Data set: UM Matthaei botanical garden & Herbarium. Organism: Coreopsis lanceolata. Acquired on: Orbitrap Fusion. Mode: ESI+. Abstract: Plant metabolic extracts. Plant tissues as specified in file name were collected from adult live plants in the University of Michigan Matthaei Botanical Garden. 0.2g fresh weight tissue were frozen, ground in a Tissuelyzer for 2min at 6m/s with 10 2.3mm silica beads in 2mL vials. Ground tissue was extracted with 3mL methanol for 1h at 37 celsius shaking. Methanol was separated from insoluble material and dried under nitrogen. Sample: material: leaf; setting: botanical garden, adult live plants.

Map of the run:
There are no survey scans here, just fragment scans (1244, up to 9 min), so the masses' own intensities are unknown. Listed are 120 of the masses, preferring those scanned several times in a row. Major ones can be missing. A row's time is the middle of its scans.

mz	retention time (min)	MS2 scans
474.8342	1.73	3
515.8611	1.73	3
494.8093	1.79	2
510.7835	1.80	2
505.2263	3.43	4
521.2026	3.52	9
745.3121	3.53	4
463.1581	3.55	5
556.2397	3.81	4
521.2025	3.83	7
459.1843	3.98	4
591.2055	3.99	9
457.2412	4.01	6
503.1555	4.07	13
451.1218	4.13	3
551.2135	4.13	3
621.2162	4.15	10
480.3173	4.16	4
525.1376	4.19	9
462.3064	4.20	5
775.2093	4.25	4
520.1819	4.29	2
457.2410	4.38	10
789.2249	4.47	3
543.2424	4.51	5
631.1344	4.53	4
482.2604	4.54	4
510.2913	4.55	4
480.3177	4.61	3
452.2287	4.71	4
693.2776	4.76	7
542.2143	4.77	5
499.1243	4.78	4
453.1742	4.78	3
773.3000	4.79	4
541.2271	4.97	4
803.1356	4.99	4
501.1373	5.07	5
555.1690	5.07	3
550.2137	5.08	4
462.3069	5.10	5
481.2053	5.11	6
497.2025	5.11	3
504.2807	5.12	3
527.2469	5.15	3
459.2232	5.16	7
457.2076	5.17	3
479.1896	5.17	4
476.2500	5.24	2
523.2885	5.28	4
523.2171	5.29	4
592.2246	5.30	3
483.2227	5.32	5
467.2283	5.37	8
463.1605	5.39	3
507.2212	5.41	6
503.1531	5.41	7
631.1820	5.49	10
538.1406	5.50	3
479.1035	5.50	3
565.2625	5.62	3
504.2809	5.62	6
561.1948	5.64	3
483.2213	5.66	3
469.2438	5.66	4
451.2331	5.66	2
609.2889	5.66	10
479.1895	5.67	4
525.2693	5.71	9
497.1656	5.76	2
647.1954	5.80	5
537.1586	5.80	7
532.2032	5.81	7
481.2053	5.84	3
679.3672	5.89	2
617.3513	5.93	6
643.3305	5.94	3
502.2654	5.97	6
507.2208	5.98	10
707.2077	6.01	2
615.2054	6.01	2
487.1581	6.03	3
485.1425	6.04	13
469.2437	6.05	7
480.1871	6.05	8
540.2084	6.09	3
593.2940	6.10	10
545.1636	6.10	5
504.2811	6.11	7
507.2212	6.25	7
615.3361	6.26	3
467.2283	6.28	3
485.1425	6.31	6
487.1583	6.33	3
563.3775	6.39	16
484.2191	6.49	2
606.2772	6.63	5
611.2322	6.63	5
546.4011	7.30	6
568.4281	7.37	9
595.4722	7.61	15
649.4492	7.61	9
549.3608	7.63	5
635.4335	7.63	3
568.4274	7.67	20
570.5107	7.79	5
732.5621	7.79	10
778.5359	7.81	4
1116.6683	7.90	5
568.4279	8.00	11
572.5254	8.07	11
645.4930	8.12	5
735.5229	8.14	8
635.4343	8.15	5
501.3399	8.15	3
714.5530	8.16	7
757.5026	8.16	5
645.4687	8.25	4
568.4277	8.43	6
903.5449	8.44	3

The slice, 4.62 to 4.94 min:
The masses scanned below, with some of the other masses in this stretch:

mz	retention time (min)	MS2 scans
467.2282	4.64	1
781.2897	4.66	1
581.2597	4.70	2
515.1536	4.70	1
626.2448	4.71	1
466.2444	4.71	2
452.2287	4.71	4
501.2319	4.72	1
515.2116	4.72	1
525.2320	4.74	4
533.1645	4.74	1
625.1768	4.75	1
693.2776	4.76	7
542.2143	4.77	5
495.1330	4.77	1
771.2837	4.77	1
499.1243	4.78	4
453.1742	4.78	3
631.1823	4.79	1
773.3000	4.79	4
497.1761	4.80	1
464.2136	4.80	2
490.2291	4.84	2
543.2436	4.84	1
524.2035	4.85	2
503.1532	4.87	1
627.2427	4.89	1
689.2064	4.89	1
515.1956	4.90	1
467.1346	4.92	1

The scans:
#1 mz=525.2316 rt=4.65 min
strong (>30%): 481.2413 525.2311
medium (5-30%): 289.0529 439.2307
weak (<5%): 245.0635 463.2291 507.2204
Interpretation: C24H38NaO11+; most likely C24H38O11 as [M+Na]+. No structure assigned. Confidence 0.90.
Annotated peaks: 245.0635 C8H14NaO7+; 289.0529 C9H14NaO9+; 439.2307 C21H36NaO8+ (loss of C3H2O3); 463.2291 C23H36NaO8+ (loss of CH2O3); 481.2413 C23H38NaO9+ (loss of CO2); 507.2204 C24H36NaO10+ (loss of H2O); 525.2311 C24H38NaO11+ (precursor)

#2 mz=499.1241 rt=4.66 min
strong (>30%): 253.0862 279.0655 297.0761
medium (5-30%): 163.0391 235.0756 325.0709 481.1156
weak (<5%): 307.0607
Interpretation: Composition C25H23O11+; not identified further. Confidence 0.99.
Annotated peaks: 163.0391 C9H7O3+; 235.0756 C16H11O2+; 253.0862 C16H13O3+; 279.0655 C17H11O4+; 297.0761 C17H13O5+; 307.0607 C18H11O5+; 325.0709 C18H13O6+; 481.1156 C25H21O10+ (loss of H2O)

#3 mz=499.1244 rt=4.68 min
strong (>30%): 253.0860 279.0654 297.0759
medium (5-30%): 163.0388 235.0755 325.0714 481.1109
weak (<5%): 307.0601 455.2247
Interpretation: Composition C25H23O11+; not identified further. Confidence 0.99.
Annotated peaks: 163.0388 C9H7O3+; 235.0755 C16H11O2+; 253.0860 C16H13O3+; 279.0654 C17H11O4+; 297.0759 C17H13O5+; 307.0601 C18H11O5+; 325.0714 C18H13O6+

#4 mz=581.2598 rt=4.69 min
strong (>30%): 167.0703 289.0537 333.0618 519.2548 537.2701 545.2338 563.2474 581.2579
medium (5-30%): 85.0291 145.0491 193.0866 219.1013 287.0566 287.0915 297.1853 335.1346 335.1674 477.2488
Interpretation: C27H42NaO12+; most likely C27H42O12 as [M+Na]+. No structure assigned. Confidence 0.92.
Annotated peaks: 85.0291 C4H5O2+; 145.0491 C6H9O4+; 167.0703 C9H11O3+; 193.0866 C11H13O3+; 219.1013 C13H15O3+; 287.0566 C15H11O6+; 287.0915 C16H15O5+; 289.0537 C9H14NaO9+; 297.1853 C20H25O2+; 335.1346 C14H23O9+; 335.1674 C13H28NaO8+; 519.2548 C26H40NaO9+ (loss of CH2O3); 537.2701 C26H42NaO10+ (loss of CO2); 563.2474 C27H40NaO11+ (loss of H2O); 581.2579 C27H42NaO12+ (precursor)

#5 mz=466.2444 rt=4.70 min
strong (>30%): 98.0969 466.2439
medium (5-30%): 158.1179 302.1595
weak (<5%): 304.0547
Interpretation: Tentative formulas, best first: C24H36NO8+, score 0.56. If C24H36NO8+: assigned ions: 302.1595 C14H24NO6+, 158.1179 C8H16NO2+.

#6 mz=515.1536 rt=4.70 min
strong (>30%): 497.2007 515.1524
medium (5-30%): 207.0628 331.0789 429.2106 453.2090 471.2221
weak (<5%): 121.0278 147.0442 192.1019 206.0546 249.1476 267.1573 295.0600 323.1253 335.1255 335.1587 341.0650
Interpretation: Tentative composition C24H28NaO11+. This ion alone may not settle the call.

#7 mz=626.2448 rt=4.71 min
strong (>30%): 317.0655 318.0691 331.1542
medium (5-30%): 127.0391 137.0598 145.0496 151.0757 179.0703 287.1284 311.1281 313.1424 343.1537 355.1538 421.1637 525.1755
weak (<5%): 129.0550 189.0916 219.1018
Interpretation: Tentative composition C29H40NO14+. Confidence 0.61.
Annotated peaks: 127.0391 C6H7O3+; 129.0550 C6H9O3+; 137.0598 C8H9O2+; 145.0496 C6H9O4+; 151.0757 C9H11O2+; 179.0703 C10H11O3+; 189.0916 C12H13O2+; 219.1018 C13H15O3+; 287.1284 C17H19O4+; 311.1281 C19H19O4+; 313.1424 C19H21O4+; 317.0655 C16H13O7+; 331.1542 C19H23O5+; 343.1537 C20H23O5+; 355.1538 C21H23O5+; 525.1755 C28H29O10+

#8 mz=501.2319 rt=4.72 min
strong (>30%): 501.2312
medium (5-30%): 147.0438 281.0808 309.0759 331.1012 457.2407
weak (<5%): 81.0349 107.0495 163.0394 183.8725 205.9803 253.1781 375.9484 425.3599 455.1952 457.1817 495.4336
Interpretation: Tentative composition C22H38NaO11+. This scan alone may not settle the call. Confidence 0.57.
Annotated peaks: 107.0495 C7H7O+; 147.0438 C9H7O2+; 163.0394 C9H7O3+; 253.1781 C13H26NaO3+; 331.1012 C12H20NaO9+; 457.2407 C21H38NaO9+ (loss of CO2); 501.2312 C22H38NaO11+ (precursor)

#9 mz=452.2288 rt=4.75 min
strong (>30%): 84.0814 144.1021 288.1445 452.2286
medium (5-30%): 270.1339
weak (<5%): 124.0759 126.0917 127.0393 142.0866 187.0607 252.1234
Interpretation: C23H34NO8+; most likely C23H33NO8 as [M+H]+. No structure assigned. Confidence 0.85.
Annotated peaks: 84.0814 C5H10N+; 127.0393 C6H7O3+; 144.1021 C7H14NO2+; 270.1339 C13H20NO5+; 288.1445 C13H22NO6+; 452.2286 C23H34NO8+ (precursor)

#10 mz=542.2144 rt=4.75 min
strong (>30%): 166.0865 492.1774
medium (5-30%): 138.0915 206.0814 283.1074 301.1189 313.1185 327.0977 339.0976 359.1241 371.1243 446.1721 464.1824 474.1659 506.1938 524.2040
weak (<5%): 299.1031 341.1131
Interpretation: C27H32N3O9+; most likely C27H31N3O9 as [M+H]+. No structure assigned. Confidence 0.99.
Annotated peaks: 138.0915 C8H12NO+; 166.0865 C9H12NO2+; 206.0814 C11H12NO3+; 283.1074 C16H15N2O3+; 299.1031 C16H15N2O4+; 301.1189 C16H17N2O4+; 313.1185 C17H17N2O4+; 327.0977 C17H15N2O5+; 339.0976 C18H15N2O5+; 341.1131 C18H17N2O5+; 359.1241 C18H19N2O6+; 371.1243 C19H19N2O6+; 446.1721 C25H24N3O5+; 464.1824 C25H26N3O6+ (loss of C2H6O3); 474.1659 C26H24N3O6+; 492.1774 C26H26N3O7+; 506.1938 C27H28N3O7+ (loss of 2 H2O); 524.2040 C27H30N3O8+ (loss of H2O)

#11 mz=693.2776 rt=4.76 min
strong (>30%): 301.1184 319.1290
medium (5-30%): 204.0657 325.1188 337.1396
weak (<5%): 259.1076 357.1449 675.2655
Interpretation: C35H41N4O11+; most likely C35H40N4O11 as [M+H]+. No structure assigned. Confidence 0.74. Class: Tetrapyrroles and derivatives.
Annotated peaks: 204.0657 C11H10NO3+; 301.1184 C16H17N2O4+; 319.1290 C16H19N2O5+; 325.1188 C18H17N2O4+; 337.1396 C16H21N2O6+; 675.2655 C35H39N4O10+ (loss of H2O)
Chance of each structure for C35H40N4O11 [M+H]+: COC(=O)C1C(=O)c2c([nH]c(Cc3[nH]c(C=O)c(C)c3CCO)c2C)C1c1[nH]c(C=C2NC(=O)C(C(O)CO)=C2CO)c(C)c1CCC(=O)O (in silico), p=11%; other, p=89%

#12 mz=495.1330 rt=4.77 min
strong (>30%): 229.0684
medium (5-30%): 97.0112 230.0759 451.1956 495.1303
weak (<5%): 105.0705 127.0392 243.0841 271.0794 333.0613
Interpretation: Tentative formulas, best first: C23H27O10S+, score 0.34.

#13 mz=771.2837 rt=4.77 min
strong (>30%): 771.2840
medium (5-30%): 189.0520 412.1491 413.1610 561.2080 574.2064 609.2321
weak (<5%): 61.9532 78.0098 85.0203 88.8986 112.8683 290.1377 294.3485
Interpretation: Tentative composition C37H48NaO16+. Confidence 0.61.
Annotated peaks: 189.0520 C9H10NaO3+; 412.1491 C21H25NaO7+•; 413.1610 C23H25O7+; 561.2080 C30H34NaO9+; 574.2064 C29H34O12+•; 609.2321 C31H38NaO11+; 771.2840 C37H48NaO16+ (precursor)

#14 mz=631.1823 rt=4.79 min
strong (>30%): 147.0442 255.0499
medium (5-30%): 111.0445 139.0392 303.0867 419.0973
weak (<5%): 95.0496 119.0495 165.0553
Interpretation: Tentative composition C34H31O12+. Confidence 0.79.
Annotated peaks: 111.0445 C6H7O2+; 139.0392 C7H7O3+; 147.0442 C9H7O2+; 165.0553 C9H9O3+; 255.0499 C11H11O7+; 303.0867 C16H15O6+; 419.0973 C20H19O10+
Chance of each structure for C34H30O12 [M+H]+: O=C(C=Cc1ccc(O)cc1)OC1CC(O)(C(=O)O)CC(OC(=O)C=Cc2ccc(O)cc2)C1OC(=O)C=Cc1ccc(O)cc1, p=19%; other, p=81%

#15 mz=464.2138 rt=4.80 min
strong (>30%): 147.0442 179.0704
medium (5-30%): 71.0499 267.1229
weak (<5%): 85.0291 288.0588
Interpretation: Tentative composition C20H34NO11+. Confidence 0.51.
Annotated peaks: 71.0499 C4H7O+; 85.0291 C4H5O2+; 147.0442 C9H7O2+; 179.0704 C10H11O3+; 267.1229 C14H19O5+

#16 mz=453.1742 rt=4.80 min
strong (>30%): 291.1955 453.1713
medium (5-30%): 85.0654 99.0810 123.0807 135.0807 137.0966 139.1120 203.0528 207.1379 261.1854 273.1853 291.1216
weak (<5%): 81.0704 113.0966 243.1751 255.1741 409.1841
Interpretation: C20H30NaO10+; most likely C20H30O10 as [M+Na]+. No structure assigned. This scan alone may not settle the call. Confidence 0.80.
Annotated peaks: 81.0704 C6H9+; 85.0654 C5H9O+; 99.0810 C6H11O+; 113.0966 C7H13O+; 123.0807 C8H11O+; 135.0807 C9H11O+; 137.0966 C9H13O+; 139.1120 C9H15O+; 203.0528 C6H12NaO6+; 207.1379 C13H19O2+; 243.1751 C17H23O+; 255.1741 C18H23O+; 261.1854 C17H25O2+; 273.1853 C18H25O2+; 291.1216 C14H20NaO5+; 291.1955 C18H27O3+; 409.1841 C19H30NaO8+ (loss of CO2); 453.1713 C20H30NaO10+ (precursor)

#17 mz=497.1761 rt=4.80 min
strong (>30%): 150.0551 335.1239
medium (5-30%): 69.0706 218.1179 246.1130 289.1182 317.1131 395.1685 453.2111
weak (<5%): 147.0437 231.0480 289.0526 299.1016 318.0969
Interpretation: C22H29N2O11+; most likely C22H28N2O11 as [M+H]+. No structure assigned. Confidence 0.71.
Annotated peaks: 69.0706 C5H9+; 150.0551 C8H8NO2+; 218.1179 C13H16NO2+; 246.1130 C14H16NO3+; 289.0526 C6H13N2O11+; 289.1182 C15H17N2O4+; 317.1131 C16H17N2O5+; 335.1239 C16H19N2O6+

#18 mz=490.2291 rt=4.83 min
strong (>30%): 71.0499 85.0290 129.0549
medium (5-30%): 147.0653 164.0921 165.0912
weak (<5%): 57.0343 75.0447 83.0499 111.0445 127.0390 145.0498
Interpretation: Tentatively Eugenol rutinoside, C=CCc1ccc(OC2OC(COC3OC(C)C(O)C(O)C3O)C(O)C(O)C2O)c(OC)c1 or a related isomer (C22H32O11, [M+NH4]+). Confidence 0.52.
Annotated peaks: 57.0343 C3H5O+; 71.0499 C4H7O+; 75.0447 C3H7O2+; 83.0499 C5H7O+; 85.0290 C4H5O2+; 111.0445 C6H7O2+; 127.0390 C6H7O3+; 129.0549 C6H9O3+; 145.0498 C6H9O4+; 147.0653 C6H11O4+; 164.0921 C6H14NO4+; 165.0912 C10H13O2+
Chance of each structure for C22H32O11 [M+NH4]+: Eugenol rutinoside, C=CCc1ccc(OC2OC(COC3OC(C)C(O)C(O)C3O)C(O)C(O)C2O)c(OC)c1, p=35%; other, p=65%

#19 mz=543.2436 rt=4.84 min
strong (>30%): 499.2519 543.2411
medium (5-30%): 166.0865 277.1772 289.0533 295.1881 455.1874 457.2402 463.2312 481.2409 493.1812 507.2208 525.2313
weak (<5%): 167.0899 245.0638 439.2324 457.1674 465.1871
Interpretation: C24H40NaO12+; most likely C24H40O12 as [M+Na]+. No structure assigned. Confidence 0.87.
Annotated peaks: 245.0638 C8H14NaO7+; 277.1772 C15H26NaO3+; 289.0533 C9H14NaO9+; 295.1881 C15H28NaO4+; 455.1874 C20H32NaO10+ (loss of C4H8O2); 457.1674 C19H30NaO11+ (loss of C5H10O); 457.2402 C21H38NaO9+ (loss of C3H2O3); 463.2312 C23H36NaO8+ (loss of CH4O4); 481.2409 C23H38NaO9+ (loss of CH2O3); 499.2519 C23H40NaO10+ (loss of CO2); 525.2313 C24H38NaO11+ (loss of H2O); 543.2411 C24H40NaO12+ (precursor)

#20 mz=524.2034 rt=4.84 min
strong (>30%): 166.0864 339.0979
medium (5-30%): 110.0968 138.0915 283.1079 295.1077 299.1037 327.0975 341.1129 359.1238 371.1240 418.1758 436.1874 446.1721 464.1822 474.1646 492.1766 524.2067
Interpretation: Appears at about the same time as scan 10, and the two masses fit one molecule, C27H31N3O9, as [M+H]+ there and [M+H-H2O]+ here. The ion is then C27H30N3O8+.
Annotated peaks: 110.0968 C7H12N+; 138.0915 C8H12NO+; 166.0864 C9H12NO2+; 283.1079 C16H15N2O3+; 295.1077 C17H15N2O3+; 299.1037 C16H15N2O4+; 327.0975 C17H15N2O5+; 339.0979 C18H15N2O5+; 341.1129 C18H17N2O5+; 359.1238 C18H19N2O6+; 371.1240 C19H19N2O6+; 418.1758 C24H24N3O4+; 436.1874 C24H26N3O5+ (loss of C3H4O3); 446.1721 C25H24N3O5+ (loss of C2H6O3); 464.1822 C25H26N3O6+ (loss of C2H4O2); 474.1646 C26H24N3O6+; 492.1766 C26H26N3O7+ (loss of CH4O); 524.2067 C27H30N3O8+ (precursor)

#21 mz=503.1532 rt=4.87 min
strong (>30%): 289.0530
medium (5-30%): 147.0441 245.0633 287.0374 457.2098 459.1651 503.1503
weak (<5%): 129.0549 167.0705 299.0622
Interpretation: C23H28NaO11+; most likely C23H28O11 as [M+Na]+. No structure assigned. Confidence 0.90.
Annotated peaks: 147.0441 C9H7O2+; 167.0705 C9H11O3+; 245.0633 C8H14NaO7+; 287.0374 C9H12NaO9+; 289.0530 C9H14NaO9+; 459.1651 C22H28NaO9+ (loss of CO2); 503.1503 C23H28NaO11+ (precursor)

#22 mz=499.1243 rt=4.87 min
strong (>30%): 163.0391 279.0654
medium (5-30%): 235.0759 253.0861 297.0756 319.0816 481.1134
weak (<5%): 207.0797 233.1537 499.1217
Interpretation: Composition C25H23O11+; not identified further. Confidence 0.99.
Annotated peaks: 163.0391 C9H7O3+; 235.0759 C16H11O2+; 253.0861 C16H13O3+; 279.0654 C17H11O4+; 297.0756 C17H13O5+; 319.0816 C16H15O7+; 481.1134 C25H21O10+ (loss of H2O); 499.1217 C25H23O11+ (precursor)

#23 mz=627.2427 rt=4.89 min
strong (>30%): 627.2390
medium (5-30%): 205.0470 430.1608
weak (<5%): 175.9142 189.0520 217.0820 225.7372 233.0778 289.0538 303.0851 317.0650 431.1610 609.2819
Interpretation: Tentative composition C31H40NaO12+. This scan alone may not settle the call. Confidence 0.71.
Annotated peaks: 189.0520 C9H10NaO3+; 205.0470 C9H10NaO4+; 233.0778 C11H14NaO4+; 289.0538 C9H14NaO9+; 303.0851 C14H16NaO6+; 627.2390 C31H40NaO12+ (precursor)

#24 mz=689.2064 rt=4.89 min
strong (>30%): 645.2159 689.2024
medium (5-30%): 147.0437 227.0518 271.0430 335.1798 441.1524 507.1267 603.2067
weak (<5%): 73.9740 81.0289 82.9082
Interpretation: C31H38NaO16+; most likely C31H38O16 as [M+Na]+. No structure assigned. Confidence 0.94.
Annotated peaks: 147.0437 C9H7O2+; 271.0430 C9H12NaO8+; 335.1798 C26H23+; 441.1524 C22H26NaO8+; 507.1267 C25H24NaO10+; 603.2067 C28H36NaO13+ (loss of C3H2O3); 645.2159 C30H38NaO14+ (loss of CO2); 689.2024 C31H38NaO16+ (precursor)

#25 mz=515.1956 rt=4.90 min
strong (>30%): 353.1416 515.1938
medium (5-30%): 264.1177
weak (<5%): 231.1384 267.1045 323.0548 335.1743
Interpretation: Losses from the precursor: C6H10O5 to 353.1416. Tentative formulas, best first: C25H31N4O6S+, score 0.12.

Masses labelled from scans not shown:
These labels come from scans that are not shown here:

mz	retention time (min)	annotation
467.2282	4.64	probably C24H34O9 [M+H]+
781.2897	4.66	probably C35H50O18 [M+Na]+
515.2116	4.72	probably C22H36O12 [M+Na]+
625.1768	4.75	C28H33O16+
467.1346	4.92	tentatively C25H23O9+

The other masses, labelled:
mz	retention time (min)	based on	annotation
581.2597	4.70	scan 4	probably C27H42O12 [M+Na]+
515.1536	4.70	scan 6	tentatively C24H28NaO11+
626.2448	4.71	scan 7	tentatively C29H40NO14+
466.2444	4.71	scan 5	unlabelled
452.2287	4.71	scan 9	probably C23H33NO8 [M+H]+
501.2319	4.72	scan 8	tentatively C22H38NaO11+
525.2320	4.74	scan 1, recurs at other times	probably C24H38O11 [M+Na]+ (perhaps background, or a peak's tail)
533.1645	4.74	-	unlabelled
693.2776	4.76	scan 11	probably C35H40N4O11 [M+H]+
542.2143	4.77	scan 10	probably C27H31N3O9 [M+H]+
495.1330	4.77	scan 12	unlabelled
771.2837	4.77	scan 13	tentatively C37H48NaO16+
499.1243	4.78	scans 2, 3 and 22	C25H23O11+
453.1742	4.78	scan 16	probably C20H30O10 [M+Na]+
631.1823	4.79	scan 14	tentatively C34H31O12+
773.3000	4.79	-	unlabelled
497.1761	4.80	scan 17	probably C22H28N2O11 [M+H]+
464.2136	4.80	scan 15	tentatively C20H34NO11+
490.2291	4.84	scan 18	tentatively Eugenol rutinoside or an isomer, C22H32O11 [M+NH4]+
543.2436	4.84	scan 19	probably C24H40O12 [M+Na]+
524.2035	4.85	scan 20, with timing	probably [M+H-H2O]+ of the molecule that gives 542.2143 (C27H31N3O9)
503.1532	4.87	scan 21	probably C23H28O11 [M+Na]+
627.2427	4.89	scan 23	tentatively C31H40NaO12+
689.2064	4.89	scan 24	probably C31H38O16 [M+Na]+
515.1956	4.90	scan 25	unlabelled

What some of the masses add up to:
- At 4.77 min, 2 masses probably come from one molecule, C27H31N3O9: 542.2143 [M+H]+ and 524.2035 [M+H-H2O]+.